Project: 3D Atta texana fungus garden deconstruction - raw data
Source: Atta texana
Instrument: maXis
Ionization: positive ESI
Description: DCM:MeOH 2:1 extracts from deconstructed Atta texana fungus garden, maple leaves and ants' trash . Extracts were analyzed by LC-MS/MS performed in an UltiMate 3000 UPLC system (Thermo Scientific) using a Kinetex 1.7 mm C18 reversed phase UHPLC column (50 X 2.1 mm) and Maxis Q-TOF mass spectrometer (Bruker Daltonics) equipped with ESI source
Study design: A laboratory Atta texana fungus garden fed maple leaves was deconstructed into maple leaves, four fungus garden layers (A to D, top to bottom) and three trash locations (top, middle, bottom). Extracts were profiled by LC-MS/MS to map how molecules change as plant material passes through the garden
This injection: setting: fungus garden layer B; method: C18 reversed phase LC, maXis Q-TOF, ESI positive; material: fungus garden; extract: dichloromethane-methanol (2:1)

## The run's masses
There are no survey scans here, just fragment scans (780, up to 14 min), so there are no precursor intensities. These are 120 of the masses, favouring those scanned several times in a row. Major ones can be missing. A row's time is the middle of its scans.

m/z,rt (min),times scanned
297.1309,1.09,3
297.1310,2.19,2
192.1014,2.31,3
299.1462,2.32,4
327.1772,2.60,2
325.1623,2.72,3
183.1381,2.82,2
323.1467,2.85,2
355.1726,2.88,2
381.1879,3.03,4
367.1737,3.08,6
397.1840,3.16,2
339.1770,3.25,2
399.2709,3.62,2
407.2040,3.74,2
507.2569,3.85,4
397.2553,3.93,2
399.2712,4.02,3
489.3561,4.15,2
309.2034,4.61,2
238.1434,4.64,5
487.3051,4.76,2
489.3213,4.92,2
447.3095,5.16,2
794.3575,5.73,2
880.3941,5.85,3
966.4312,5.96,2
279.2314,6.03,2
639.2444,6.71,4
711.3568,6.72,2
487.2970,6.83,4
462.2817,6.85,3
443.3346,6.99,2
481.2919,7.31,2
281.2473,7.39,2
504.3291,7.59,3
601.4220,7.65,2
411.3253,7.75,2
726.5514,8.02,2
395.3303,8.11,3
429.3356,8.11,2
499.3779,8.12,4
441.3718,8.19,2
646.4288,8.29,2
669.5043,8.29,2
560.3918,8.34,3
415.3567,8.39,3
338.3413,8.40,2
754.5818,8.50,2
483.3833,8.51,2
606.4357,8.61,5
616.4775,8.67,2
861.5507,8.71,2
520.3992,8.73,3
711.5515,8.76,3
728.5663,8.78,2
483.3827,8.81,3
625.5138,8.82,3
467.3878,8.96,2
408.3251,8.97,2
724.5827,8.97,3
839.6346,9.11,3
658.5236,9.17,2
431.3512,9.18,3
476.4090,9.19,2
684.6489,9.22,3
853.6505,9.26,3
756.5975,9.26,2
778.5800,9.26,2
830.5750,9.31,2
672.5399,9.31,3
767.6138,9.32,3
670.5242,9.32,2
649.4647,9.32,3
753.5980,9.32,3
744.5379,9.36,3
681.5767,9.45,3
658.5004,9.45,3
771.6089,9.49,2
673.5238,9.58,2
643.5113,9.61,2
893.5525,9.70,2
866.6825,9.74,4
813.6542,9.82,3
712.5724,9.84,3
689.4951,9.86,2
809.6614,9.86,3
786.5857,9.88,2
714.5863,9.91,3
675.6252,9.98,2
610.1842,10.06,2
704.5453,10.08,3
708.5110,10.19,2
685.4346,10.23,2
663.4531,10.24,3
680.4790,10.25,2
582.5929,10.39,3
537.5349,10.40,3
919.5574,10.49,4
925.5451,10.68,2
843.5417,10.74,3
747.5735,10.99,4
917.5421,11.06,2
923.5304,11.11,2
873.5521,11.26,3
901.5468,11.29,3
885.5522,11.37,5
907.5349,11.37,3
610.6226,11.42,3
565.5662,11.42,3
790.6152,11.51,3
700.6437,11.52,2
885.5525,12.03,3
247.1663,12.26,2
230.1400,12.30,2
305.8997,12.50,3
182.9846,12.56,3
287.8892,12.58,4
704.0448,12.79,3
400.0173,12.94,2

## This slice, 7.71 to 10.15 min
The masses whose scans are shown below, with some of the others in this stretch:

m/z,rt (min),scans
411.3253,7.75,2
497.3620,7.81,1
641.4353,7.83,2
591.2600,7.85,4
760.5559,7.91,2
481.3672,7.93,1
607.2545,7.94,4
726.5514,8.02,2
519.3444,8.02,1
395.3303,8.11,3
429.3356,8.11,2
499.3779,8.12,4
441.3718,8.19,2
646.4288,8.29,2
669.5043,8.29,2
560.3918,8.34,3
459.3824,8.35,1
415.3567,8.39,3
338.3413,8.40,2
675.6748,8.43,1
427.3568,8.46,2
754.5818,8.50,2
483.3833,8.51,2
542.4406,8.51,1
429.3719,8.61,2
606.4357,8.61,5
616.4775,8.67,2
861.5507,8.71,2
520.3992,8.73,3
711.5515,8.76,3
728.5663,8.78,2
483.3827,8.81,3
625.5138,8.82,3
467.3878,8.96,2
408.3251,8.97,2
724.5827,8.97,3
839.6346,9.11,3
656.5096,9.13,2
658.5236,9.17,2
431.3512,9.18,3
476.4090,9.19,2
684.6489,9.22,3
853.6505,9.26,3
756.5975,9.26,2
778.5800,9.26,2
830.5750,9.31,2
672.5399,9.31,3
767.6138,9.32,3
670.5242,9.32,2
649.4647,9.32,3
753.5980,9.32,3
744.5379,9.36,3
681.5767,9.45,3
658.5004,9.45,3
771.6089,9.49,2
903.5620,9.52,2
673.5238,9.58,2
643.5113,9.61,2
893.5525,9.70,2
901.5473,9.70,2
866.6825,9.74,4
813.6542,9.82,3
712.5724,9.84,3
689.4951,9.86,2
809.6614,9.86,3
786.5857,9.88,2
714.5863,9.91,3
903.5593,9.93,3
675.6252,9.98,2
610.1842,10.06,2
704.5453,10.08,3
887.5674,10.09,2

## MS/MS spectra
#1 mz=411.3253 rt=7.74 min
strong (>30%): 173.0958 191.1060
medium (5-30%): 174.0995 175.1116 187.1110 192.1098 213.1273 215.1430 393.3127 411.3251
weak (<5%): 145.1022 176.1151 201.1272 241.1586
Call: Ion formula C28H43O2+; adduct and structure open. Confidence 1.00. Class: Steroids and steroid derivatives.
Assigned peaks:
173.0958 C12H13O+
175.1116 C12H15O+
187.1110 C13H15O+
191.1060 C12H15O2+
201.1272 C14H17O+
213.1273 C15H17O+ (loss of C13H26O)
215.1430 C15H19O+ (loss of C13H24O)
411.3251 precursor

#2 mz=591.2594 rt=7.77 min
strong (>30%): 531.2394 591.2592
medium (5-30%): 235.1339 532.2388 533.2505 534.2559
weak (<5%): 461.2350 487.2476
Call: Ion C35H35N4O5+, likely [M+H]+ of C35H34N4O5; structure open. This scan alone may not settle the call. Confidence 0.72.
Assigned peaks:
235.1339 C14H19O3+
531.2394 C33H31N4O3+ (loss of C2H4O2)
591.2592 precursor

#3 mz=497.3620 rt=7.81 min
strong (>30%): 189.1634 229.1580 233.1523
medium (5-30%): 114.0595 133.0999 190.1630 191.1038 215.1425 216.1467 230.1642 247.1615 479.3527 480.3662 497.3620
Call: Ion formula C32H49O4+; adduct and structure open. Confidence 0.97.
Assigned peaks:
189.1634 C14H21+
215.1425 C15H19O+
229.1580 C16H21O+
233.1523 C15H21O2+
479.3527 C32H47O3+ (loss of H2O)
497.3620 precursor

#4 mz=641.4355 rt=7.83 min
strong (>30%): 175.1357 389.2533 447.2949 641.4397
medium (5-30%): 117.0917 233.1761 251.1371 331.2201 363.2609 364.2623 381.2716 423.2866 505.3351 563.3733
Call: By mass alone: 117.0917 C6H13O2+.

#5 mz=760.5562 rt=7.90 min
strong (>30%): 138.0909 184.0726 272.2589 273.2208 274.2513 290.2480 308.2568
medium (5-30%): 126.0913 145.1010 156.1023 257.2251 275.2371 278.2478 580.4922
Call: Mass differences fit C6H12O6 to 580.4922. By mass alone: 156.1023 C8H14NO2+, 145.1010 C11H13+, 126.0913 C7H12NO+.

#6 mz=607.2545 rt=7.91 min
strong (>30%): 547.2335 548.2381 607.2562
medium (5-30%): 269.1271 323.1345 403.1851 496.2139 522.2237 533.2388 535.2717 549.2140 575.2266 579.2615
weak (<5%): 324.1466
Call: Best ion formula, uncertain: C35H35N4O6+. Confidence 0.59.
Assigned peaks:
269.1271 C16H17N2O2+
323.1345 C14H19N4O5+
403.1851 C21H27N2O6+
535.2717 C33H35N4O3+ (loss of C2O3)
547.2335 C33H31N4O4+ (loss of C2H4O2)
549.2140 C32H29N4O5+ (loss of C3H6O)
575.2266 C34H31N4O5+ (loss of CH4O)
579.2615 C34H35N4O5+ (loss of CO)
607.2562 precursor

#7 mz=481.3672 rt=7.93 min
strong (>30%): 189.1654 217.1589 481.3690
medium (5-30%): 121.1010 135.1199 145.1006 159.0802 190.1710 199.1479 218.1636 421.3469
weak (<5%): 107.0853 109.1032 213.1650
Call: Ion formula C32H49O3+; adduct and structure open. Confidence 0.93.
Assigned peaks:
107.0853 C8H11+
121.1010 C9H13+
145.1006 C11H13+
159.0802 C11H11O+
199.1479 C15H19+
217.1589 C15H21O+
421.3469 C30H45O+ (loss of C2H4O2)
481.3690 precursor

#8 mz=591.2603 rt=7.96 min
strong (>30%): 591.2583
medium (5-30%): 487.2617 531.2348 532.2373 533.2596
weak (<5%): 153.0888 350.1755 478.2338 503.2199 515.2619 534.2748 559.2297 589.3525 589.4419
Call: Best ion formula, uncertain: C35H35N4O5+. This scan alone may not settle the call.

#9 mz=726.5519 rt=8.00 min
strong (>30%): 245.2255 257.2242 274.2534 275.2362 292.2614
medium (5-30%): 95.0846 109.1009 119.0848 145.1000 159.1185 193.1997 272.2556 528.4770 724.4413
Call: Ion C41H76NO9+, likely [M+H]+ of C41H75NO9; structure open.

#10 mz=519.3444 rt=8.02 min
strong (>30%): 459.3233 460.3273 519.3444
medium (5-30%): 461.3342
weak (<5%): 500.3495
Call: Ion formula C32H48NaO4+; adduct and structure open. Another ion of the same compound would help confirm this. Confidence 0.96.
Assigned peaks:
459.3233 C30H44NaO2+ (loss of C2H4O2)
519.3444 precursor

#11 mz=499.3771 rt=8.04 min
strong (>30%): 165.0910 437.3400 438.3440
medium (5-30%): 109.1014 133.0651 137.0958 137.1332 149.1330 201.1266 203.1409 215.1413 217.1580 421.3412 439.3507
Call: Ion formula C32H51O4+; adduct and structure open. Confidence 1.00.
Assigned peaks:
109.1014 C8H13+
133.0651 C9H9O+
137.0958 C9H13O+
137.1332 C10H17+
149.1330 C11H17+
165.0910 C10H13O2+
201.1266 C14H17O+
217.1580 C15H21O+
437.3400 C30H45O2+ (loss of C2H6O2)

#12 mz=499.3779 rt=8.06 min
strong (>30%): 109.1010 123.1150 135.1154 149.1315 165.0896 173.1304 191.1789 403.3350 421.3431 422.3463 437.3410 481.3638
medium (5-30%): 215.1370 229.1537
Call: Ion formula C32H51O4+; adduct and structure open.

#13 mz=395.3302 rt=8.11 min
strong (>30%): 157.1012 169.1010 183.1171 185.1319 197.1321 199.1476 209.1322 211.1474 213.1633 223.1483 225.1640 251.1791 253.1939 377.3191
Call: Ion formula C28H43O+; adduct and structure open. Confidence 1.00. Class: Steroids and steroid derivatives.
Assigned peaks:
157.1012 C12H13+
169.1010 C13H13+
183.1171 C14H15+
185.1319 C14H17+
197.1321 C15H17+ (loss of C13H26O)
199.1476 C15H19+ (loss of C13H24O)
209.1322 C16H17+ (loss of C12H26O)
211.1474 C16H19+ (loss of C12H24O)
213.1633 C16H21+ (loss of C12H22O)
223.1483 C17H19+ (loss of C11H24O)
225.1640 C17H21+ (loss of C11H22O)
251.1791 C19H23+ (loss of C9H20O)
253.1939 C19H25+ (loss of C9H18O)
377.3191 C28H41+ (loss of H2O)

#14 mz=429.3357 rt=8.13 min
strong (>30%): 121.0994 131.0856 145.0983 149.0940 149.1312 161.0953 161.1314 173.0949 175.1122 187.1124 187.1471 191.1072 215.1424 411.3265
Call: Ion C28H45O3+, likely [M+H]+ of C28H44O3; structure open. Confidence 0.76. Class: Steroids and steroid derivatives.
Structure candidates for C28H44O3 [M+H]+, most likely first:
Ergosterol peroxide, CC(C)C(C)C=CC(C)C1CCC2C1(C)CCC1C23C=CC2(CC(O)CCC12C)OO3 (0.30)
CC(C)CC=CC(C)C1CCC2C1(C)CCC1C23C=CC2(CC(C)(O)CCC12C)OO3 (0.09)
CC(C)C(C)C=CC(C)C1CCC2(C)C1CCC1C3(C)CCC(O)CC34C=CC12OO4 (0.04)
none of these (0.57)
Assigned peaks:
131.0856 C10H11+
161.0953 C11H13O+
161.1314 C12H17+
173.0949 C12H13O+
175.1122 C12H15O+
187.1124 C13H15O+
187.1471 C14H19+
191.1072 C12H15O2+
215.1424 C15H19O+
411.3265 C28H43O2+ (loss of H2O)

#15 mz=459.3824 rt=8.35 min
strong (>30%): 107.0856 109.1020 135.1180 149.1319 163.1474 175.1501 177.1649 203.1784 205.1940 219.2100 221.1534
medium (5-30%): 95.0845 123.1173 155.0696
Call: Ion C30H51O3+, likely [M+H]+ of C30H50O3; structure open. Confidence 0.89.
Assigned peaks:
95.0845 C7H11+
107.0856 C8H11+
109.1020 C8H13+
123.1173 C9H15+
149.1319 C11H17+
155.0696 C8H11O3+
163.1474 C12H19+
203.1784 C15H23+
205.1940 C15H25+
219.2100 C16H27+
221.1534 C14H21O2+

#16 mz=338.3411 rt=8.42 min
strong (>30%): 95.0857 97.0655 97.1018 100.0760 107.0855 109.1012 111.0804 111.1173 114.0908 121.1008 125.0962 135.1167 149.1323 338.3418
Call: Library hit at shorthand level: FA 22:1 amide | C22H43NO | [M+H]+. The chain is known only by its carbons and double bonds. Belongs to fatty acid amide.
Assigned peaks:
95.0857 C7H11+
97.1018 C7H13+
100.0760 C5H10NO+
107.0855 C8H11+
109.1012 C8H13+
111.1173 C8H15+
114.0908 C6H12NO+
121.1008 C9H13+
125.0962 C8H13O+
135.1167 C10H15+
149.1323 C11H17+
338.3418 precursor

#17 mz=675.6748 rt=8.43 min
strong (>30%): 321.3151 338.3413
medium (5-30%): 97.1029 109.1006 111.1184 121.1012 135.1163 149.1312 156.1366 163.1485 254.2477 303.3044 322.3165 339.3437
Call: Elutes with scan 16, and together they fit one molecule, C22H43NO, as [M+H]+ there and [2M+H]+ here. That would make the ion C44H87N2O2+.
Assigned peaks:
109.1006 C8H13+
121.1012 C9H13+
135.1163 C10H15+
163.1485 C12H19+
254.2477 C16H32NO+
303.3044 C22H39+
321.3151 C22H41O+
338.3413 C22H44NO+

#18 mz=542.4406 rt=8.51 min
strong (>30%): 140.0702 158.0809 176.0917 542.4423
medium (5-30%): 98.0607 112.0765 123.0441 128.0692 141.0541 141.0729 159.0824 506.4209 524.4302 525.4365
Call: Formula only (level 4): C31H59NO6, [M+H]+.
Assigned peaks:
98.0607 C5H8NO+
112.0765 C6H10NO+
123.0441 C7H7O2+
140.0702 C7H10NO2+
141.0541 C7H9O3+
158.0809 C7H12NO3+
176.0917 C7H14NO4+
506.4209 C31H56NO4+ (loss of 2 H2O)
524.4302 C31H58NO5+ (loss of H2O)
542.4423 precursor

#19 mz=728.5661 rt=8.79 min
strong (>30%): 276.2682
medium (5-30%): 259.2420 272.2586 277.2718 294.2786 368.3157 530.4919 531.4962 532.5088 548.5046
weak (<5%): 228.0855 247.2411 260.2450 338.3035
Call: Lipid HexCer 35:2;O3 (C41H77NO9, [M+H]+); chains and positions are not fixed. Confidence 0.96.
Assigned peaks:
228.0855 C10H14NO5+
247.2411 C18H31+
259.2420 C19H31+
272.2586 C16H34NO2+
276.2682 C19H34N+
294.2786 C19H36NO+
368.3157 C22H42NO3+
530.4919 C35H64NO2+ (loss of C6H14O7)
532.5088 C35H66NO2+ (loss of C6H12O7)
548.5046 C35H66NO3+ (loss of C6H12O6)

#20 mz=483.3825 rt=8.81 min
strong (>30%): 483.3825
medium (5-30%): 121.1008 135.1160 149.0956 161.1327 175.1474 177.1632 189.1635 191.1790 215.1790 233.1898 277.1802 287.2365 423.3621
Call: Ion formula C32H51O3+; adduct and structure open. Confidence 1.00. Class: Prenol lipids.
Assigned peaks:
121.1008 C9H13+
135.1160 C10H15+
149.0956 C10H13O+
161.1327 C12H17+
175.1474 C13H19+
177.1632 C13H21+
189.1635 C14H21+
191.1790 C14H23+
215.1790 C16H23+
233.1898 C16H25O+
277.1802 C17H25O3+
287.2365 C20H31O+ (loss of C12H20O2)
423.3621 C30H47O+ (loss of C2H4O2)
483.3825 precursor

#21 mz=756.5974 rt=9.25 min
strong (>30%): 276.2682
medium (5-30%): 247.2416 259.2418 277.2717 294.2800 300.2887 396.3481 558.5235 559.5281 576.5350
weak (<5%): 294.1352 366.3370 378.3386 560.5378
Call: Ion C43H82NO9+, likely [M+H]+ of C43H81NO9; structure open. Confidence 1.00. Class: Sphingolipids.
Assigned peaks:
247.2416 C18H31+
259.2418 C19H31+
276.2682 C19H34N+
294.2800 C19H36NO+
300.2887 C18H38NO2+
396.3481 C24H46NO3+
558.5235 C37H68NO2+ (loss of C6H14O7)
560.5378 C37H70NO2+ (loss of C6H12O7)
576.5350 C37H70NO3+ (loss of C6H12O6)

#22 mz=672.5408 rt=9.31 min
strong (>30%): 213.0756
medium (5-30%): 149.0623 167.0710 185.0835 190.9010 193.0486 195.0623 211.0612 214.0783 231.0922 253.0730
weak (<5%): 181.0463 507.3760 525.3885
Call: Best ion formula, uncertain: C38H74NO8+. Confidence 0.63.
Assigned peaks:
167.0710 C9H11O3+
185.0835 C12H11NO+•
193.0486 C10H9O4+
213.0756 C10H13O5+

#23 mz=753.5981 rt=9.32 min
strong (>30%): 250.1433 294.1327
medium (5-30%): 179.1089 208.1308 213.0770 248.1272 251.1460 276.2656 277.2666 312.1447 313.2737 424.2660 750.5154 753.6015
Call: Tentatively the lipid HexCer 37:4;O2 (C43H77NO8, [M+NH4]+). This scan alone may not settle the call. Confidence 0.69.
Assigned peaks:
248.1272 C14H18NO3+
250.1433 C14H20NO3+
294.1327 C15H20NO5+
312.1447 C15H22NO6+
313.2737 C19H37O3+
753.6015 precursor

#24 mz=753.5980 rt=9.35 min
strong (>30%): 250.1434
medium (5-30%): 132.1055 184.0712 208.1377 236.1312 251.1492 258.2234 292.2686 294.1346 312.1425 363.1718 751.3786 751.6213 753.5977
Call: Tentatively the lipid HexCer 37:4;O2 (C43H77NO8, [M+NH4]+). This scan alone may not settle the call. Confidence 0.69.
Assigned peaks:
250.1434 C14H20NO3+
294.1346 C15H20NO5+
312.1425 C15H22NO6+
753.5977 precursor

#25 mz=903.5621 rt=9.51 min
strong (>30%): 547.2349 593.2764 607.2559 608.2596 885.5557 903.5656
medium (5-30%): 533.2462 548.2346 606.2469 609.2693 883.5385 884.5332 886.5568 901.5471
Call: Ion C55H75N4O7+, likely [M+H]+ of C55H74N4O7; structure open. Confidence 0.76. Class: Tetrapyrroles and derivatives.
Assigned peaks:
547.2349 C33H31N4O4+
593.2764 C35H37N4O5+
606.2469 C37H36NO7+
607.2559 C35H35N4O6+
609.2693 C35H37N4O6+
885.5557 C55H73N4O6+ (loss of H2O)
886.5568 C55H74N4O6+•
903.5656 precursor

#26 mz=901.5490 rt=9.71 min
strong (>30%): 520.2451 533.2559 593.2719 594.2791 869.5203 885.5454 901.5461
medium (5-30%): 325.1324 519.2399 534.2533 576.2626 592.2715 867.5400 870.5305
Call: Best ion formula, uncertain: C55H73N4O7+. This scan alone may not settle the call. Confidence 0.82.
Assigned peaks:
325.1324 C22H17N2O+
533.2559 C33H33N4O3+
576.2626 C36H36N2O5+•
592.2715 C37H38NO6+
594.2791 C41H38O4+•
869.5203 C54H69N4O6+ (loss of CH4O)
870.5305 C54H70N4O6+•
901.5461 precursor

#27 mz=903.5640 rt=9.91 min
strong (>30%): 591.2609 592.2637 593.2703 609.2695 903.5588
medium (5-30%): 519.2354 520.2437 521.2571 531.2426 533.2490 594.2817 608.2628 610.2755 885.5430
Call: Ion C55H75N4O7+, likely [M+H]+ of C55H74N4O7; structure open. Confidence 0.87. Class: Tetrapyrroles and derivatives.
Assigned peaks:
519.2354 C31H35O7+
520.2437 C29H34N3O6+
521.2571 C34H35NO4+•
531.2426 C35H33NO4+•
533.2490 C30H35N3O6+•
591.2609 C35H35N4O5+
594.2817 C37H40NO6+
608.2628 C37H38NO7+
609.2695 C35H37N4O6+
903.5588 precursor

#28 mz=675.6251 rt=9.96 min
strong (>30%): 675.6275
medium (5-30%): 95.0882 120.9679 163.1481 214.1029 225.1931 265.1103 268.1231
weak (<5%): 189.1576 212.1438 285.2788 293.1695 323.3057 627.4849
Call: Best ion formula, uncertain: C42H84NaO4+. Another ion of the same compound would help confirm this.

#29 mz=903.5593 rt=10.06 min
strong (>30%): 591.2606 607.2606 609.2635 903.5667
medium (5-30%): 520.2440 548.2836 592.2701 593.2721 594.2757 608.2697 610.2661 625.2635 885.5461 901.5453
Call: Ion C55H75N4O7+, likely [M+H]+ of C55H74N4O7; structure open.

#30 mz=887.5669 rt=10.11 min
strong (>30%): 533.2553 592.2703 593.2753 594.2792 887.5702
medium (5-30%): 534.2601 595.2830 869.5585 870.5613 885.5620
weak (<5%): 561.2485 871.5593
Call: Ion C55H75N4O6+, likely [M+H]+ of C55H74N4O6; structure open. Confidence 0.98. Class: Tetrapyrroles and derivatives.
Assigned peaks:
533.2553 C33H33N4O3+
592.2703 C37H38NO6+
593.2753 C35H37N4O5+
869.5585 C55H73N4O5+ (loss of H2O)
887.5702 precursor

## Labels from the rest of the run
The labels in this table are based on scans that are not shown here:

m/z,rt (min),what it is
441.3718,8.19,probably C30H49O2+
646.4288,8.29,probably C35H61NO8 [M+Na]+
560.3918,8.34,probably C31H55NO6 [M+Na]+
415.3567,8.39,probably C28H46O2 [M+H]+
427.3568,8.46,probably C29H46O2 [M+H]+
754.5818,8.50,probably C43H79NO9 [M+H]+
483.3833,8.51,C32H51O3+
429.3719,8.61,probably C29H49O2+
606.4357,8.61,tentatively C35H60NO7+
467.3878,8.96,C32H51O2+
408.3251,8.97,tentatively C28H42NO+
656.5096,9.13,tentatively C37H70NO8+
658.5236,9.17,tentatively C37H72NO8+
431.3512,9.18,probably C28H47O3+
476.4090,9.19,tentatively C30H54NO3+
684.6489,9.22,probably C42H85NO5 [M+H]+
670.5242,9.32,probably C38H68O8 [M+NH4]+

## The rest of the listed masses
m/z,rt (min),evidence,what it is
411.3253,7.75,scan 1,C28H43O2+
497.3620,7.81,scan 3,C32H49O4+
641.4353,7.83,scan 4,unlabelled
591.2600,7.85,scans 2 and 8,probably C35H34N4O5 [M+H]+
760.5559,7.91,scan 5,unlabelled
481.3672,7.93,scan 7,C32H49O3+
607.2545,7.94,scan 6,tentatively C35H35N4O6+
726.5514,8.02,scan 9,probably C41H75NO9 [M+H]+
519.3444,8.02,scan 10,probably C32H48NaO4+
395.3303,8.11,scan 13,C28H43O+
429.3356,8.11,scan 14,probably C28H44O3 [M+H]+
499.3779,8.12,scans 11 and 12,C32H51O4+
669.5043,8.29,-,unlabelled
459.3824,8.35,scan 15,probably C30H50O3 [M+H]+
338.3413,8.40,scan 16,"putatively FA 22:1 amide, C22H43NO [M+H]+, usually a lab contaminant"
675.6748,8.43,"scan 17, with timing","probably [2M+H]+ of the molecule that gives 338.3413 (putatively FA 22:1 amide), usually a lab contaminant"
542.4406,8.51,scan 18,probably C31H59NO6 [M+H]+
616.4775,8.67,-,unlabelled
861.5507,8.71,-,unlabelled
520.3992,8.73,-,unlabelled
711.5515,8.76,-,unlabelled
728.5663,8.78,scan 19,"HexCer 35:2;O3, C41H77NO9 [M+H]+"
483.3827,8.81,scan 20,C32H51O3+
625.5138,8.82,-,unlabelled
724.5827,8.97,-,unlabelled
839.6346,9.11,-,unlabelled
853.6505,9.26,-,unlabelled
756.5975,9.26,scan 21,probably C43H81NO9 [M+H]+
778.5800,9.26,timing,probably [M+Na]+ of the molecule that gives 756.5975 (C43H81NO9)
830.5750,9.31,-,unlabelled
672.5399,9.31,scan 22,tentatively C38H74NO8+
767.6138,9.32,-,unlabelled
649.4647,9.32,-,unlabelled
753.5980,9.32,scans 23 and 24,"tentatively HexCer 37:4;O2, C43H77NO8 [M+NH4]+"
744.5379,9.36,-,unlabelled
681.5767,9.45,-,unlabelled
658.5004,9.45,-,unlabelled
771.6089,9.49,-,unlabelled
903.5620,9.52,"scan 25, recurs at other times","probably C55H74N4O7 [M+H]+ (perhaps background, or a peak's tail)"
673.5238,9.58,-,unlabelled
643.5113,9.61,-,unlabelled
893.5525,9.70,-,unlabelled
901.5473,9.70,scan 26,tentatively C55H73N4O7+
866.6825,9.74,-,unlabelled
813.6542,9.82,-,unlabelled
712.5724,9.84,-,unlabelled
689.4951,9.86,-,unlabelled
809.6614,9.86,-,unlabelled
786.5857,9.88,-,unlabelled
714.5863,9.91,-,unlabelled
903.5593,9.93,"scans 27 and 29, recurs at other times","probably C55H74N4O7 [M+H]+ (perhaps background, or a peak's tail)"
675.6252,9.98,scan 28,tentatively C42H84NaO4+
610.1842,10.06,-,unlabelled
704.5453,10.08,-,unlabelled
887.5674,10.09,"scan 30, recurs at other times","probably C55H74N4O6 [M+H]+ (perhaps background, or a peak's tail)"

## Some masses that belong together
- At 8.40 min, 2 masses probably come from one molecule, putatively FA 22:1 amide (C22H43NO), usually a lab contaminant: 338.3413 [M+H]+ and 675.6748 [2M+H]+.
- At 9.26 min, 2 masses probably come from one molecule, C43H81NO9: 756.5975 [M+H]+ and 778.5800 [M+Na]+.